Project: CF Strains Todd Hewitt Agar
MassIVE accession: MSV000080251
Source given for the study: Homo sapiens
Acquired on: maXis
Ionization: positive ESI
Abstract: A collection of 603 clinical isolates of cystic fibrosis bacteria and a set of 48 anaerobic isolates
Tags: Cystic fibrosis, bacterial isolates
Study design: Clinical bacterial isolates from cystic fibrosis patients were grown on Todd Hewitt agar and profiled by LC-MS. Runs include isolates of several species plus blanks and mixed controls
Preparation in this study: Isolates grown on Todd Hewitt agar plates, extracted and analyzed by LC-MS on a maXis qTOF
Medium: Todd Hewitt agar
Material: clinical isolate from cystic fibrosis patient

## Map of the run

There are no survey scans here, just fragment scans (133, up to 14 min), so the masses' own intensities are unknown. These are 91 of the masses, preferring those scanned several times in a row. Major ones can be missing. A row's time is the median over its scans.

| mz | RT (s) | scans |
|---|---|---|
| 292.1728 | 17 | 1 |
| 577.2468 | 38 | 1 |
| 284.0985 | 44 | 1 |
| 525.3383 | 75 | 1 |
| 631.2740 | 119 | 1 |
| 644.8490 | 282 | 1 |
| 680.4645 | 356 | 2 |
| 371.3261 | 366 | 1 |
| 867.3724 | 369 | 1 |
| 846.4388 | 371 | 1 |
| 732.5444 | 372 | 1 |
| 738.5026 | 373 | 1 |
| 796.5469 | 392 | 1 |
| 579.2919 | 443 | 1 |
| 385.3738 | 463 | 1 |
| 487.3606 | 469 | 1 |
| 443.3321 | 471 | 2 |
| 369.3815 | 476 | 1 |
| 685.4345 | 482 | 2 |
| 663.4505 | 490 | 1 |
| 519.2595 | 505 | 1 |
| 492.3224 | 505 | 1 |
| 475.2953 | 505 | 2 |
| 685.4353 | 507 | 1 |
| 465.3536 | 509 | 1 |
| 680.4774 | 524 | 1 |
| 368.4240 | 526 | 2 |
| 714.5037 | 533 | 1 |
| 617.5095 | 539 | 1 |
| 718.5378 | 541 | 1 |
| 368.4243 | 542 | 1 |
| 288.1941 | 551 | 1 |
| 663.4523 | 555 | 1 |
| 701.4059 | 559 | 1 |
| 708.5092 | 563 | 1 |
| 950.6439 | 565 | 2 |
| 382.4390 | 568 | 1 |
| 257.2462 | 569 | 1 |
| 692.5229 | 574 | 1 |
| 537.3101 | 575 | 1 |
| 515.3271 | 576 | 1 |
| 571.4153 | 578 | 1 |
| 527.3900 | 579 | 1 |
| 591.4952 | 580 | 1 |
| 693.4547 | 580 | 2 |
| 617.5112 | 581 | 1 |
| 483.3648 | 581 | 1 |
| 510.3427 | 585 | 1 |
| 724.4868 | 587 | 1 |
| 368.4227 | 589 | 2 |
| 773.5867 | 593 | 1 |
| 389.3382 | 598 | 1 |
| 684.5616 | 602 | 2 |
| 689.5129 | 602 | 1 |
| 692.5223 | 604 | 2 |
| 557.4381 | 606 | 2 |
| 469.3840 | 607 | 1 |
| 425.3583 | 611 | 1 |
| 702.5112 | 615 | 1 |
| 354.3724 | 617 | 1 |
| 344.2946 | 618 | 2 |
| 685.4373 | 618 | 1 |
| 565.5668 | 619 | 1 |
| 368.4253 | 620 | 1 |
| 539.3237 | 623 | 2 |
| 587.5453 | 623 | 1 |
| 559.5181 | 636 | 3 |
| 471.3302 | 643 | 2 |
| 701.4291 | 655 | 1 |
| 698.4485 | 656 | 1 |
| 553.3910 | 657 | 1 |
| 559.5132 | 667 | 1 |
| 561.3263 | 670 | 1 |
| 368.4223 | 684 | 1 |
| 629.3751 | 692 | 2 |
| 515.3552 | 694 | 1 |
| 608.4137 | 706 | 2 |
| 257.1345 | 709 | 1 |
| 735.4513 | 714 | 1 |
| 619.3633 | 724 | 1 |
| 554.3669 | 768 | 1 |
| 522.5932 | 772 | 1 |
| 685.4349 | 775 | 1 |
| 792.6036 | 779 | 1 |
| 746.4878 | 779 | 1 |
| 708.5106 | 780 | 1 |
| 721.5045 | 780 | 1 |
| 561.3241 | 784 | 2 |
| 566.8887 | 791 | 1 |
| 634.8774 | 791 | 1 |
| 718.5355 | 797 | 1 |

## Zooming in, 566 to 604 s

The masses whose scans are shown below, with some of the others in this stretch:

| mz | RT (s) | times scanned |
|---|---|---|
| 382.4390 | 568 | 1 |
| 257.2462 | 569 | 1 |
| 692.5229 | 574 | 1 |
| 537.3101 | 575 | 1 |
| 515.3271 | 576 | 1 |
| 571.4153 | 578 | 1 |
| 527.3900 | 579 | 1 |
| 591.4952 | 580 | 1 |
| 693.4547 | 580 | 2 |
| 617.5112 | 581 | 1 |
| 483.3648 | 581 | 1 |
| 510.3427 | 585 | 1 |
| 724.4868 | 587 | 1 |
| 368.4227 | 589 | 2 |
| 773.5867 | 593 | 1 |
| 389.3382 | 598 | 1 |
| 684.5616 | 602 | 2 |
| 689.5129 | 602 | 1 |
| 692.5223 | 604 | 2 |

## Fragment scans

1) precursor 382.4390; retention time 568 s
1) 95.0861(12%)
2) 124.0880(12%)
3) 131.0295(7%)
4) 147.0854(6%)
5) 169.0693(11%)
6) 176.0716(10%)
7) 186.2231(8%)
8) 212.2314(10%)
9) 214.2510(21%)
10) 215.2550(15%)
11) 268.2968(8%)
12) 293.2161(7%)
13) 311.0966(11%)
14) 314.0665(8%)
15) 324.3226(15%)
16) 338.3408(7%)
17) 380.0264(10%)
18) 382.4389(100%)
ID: Best ion formula, uncertain: C26H56N+. This scan alone may not settle the call.

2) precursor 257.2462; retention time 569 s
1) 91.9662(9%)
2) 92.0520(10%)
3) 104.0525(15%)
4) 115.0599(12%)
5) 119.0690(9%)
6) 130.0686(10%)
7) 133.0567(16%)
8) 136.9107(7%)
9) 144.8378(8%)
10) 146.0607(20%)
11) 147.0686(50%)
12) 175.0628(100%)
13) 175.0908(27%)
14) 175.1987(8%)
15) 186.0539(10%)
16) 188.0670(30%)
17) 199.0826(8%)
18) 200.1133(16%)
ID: Best ion formula, uncertain: C16H33O2+. This scan alone may not settle the call. Some main peaks are unassigned, so the spectrum may be mixed.

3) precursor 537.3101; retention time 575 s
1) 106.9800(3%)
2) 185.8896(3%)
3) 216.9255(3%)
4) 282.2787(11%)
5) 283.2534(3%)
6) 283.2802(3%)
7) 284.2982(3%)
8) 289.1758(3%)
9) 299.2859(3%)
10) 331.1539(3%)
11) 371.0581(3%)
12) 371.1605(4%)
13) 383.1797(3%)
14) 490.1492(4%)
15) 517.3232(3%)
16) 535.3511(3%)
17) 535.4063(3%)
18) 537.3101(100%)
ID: Best ion formula, uncertain: C31H47NaO4P+. This ion alone may not settle the call.

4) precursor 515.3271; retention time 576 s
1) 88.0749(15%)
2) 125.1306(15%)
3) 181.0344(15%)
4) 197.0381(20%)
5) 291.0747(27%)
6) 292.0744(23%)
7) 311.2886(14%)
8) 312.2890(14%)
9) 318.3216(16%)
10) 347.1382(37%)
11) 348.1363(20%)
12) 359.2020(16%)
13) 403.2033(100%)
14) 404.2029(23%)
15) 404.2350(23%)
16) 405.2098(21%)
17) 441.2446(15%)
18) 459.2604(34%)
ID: Best ion formula, uncertain: C31H48O4P+. This scan alone may not settle the call. Some main peaks are unassigned, so the spectrum may be mixed.

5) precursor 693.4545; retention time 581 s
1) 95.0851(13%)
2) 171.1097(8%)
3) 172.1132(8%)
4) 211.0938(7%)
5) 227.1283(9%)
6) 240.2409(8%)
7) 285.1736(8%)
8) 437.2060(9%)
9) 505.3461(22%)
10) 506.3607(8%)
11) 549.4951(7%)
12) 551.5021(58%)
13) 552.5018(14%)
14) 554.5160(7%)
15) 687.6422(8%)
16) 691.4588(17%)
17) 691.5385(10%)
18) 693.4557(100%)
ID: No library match. No confident formula. By mass alone: 95.0851 C7H11+.

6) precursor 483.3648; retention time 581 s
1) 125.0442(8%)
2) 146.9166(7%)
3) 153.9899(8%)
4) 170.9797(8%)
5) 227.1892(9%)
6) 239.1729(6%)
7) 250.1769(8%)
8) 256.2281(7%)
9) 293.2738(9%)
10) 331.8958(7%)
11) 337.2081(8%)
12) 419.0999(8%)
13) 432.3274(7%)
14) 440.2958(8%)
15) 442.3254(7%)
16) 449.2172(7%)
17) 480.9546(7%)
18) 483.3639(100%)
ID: Best ion formula, uncertain: C26H52NaO6+. This ion alone may not settle the call.

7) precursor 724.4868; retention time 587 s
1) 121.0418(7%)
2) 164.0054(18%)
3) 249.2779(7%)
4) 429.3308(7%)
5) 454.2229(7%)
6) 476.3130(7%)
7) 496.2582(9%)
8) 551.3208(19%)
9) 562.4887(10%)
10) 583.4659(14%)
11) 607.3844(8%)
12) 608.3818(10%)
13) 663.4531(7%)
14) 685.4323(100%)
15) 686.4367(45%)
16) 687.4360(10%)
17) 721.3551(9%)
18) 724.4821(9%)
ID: Best ion formula, uncertain: C38H72NNaO8P+. This scan alone may not settle the call. Some main peaks are unassigned, so the spectrum may be mixed.

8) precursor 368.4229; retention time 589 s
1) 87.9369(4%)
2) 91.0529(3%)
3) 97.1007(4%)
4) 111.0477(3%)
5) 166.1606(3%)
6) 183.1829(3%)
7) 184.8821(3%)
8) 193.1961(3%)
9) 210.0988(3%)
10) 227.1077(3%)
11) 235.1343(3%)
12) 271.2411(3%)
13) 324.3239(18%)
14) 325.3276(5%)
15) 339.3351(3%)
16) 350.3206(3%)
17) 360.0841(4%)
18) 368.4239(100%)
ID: Best ion formula, uncertain: C25H54N+. This scan alone may not settle the call.

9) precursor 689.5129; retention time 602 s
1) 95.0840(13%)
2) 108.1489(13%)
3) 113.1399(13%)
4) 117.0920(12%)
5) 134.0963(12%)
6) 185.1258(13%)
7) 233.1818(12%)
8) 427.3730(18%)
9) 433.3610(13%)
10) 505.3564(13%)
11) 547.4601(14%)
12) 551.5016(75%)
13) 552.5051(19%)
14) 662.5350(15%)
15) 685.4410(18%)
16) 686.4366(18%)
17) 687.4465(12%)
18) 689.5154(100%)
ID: Best ion formula, uncertain: C38H74O8P+. This scan alone may not settle the call.

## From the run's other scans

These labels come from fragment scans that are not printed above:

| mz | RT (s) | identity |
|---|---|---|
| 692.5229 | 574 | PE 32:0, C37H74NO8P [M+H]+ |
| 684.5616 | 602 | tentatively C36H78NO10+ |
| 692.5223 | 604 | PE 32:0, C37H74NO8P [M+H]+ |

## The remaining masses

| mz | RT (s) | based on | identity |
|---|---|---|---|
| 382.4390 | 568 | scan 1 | tentatively C26H56N+ |
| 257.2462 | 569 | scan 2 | tentatively C16H33O2+ (the spectrum may be mixed) |
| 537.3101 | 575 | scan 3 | tentatively C31H47NaO4P+ |
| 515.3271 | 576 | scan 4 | tentatively C31H48O4P+ (the spectrum may be mixed) |
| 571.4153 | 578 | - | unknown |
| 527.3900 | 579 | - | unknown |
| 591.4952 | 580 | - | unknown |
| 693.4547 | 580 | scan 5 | unknown |
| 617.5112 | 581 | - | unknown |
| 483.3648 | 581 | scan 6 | tentatively C26H52NaO6+ |
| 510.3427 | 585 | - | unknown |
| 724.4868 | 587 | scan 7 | tentatively C38H72NNaO8P+ (the spectrum may be mixed) |
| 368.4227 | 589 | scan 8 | tentatively C25H54N+ |
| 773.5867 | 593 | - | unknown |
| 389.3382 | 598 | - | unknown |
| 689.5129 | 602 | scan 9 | tentatively C38H74O8P+ |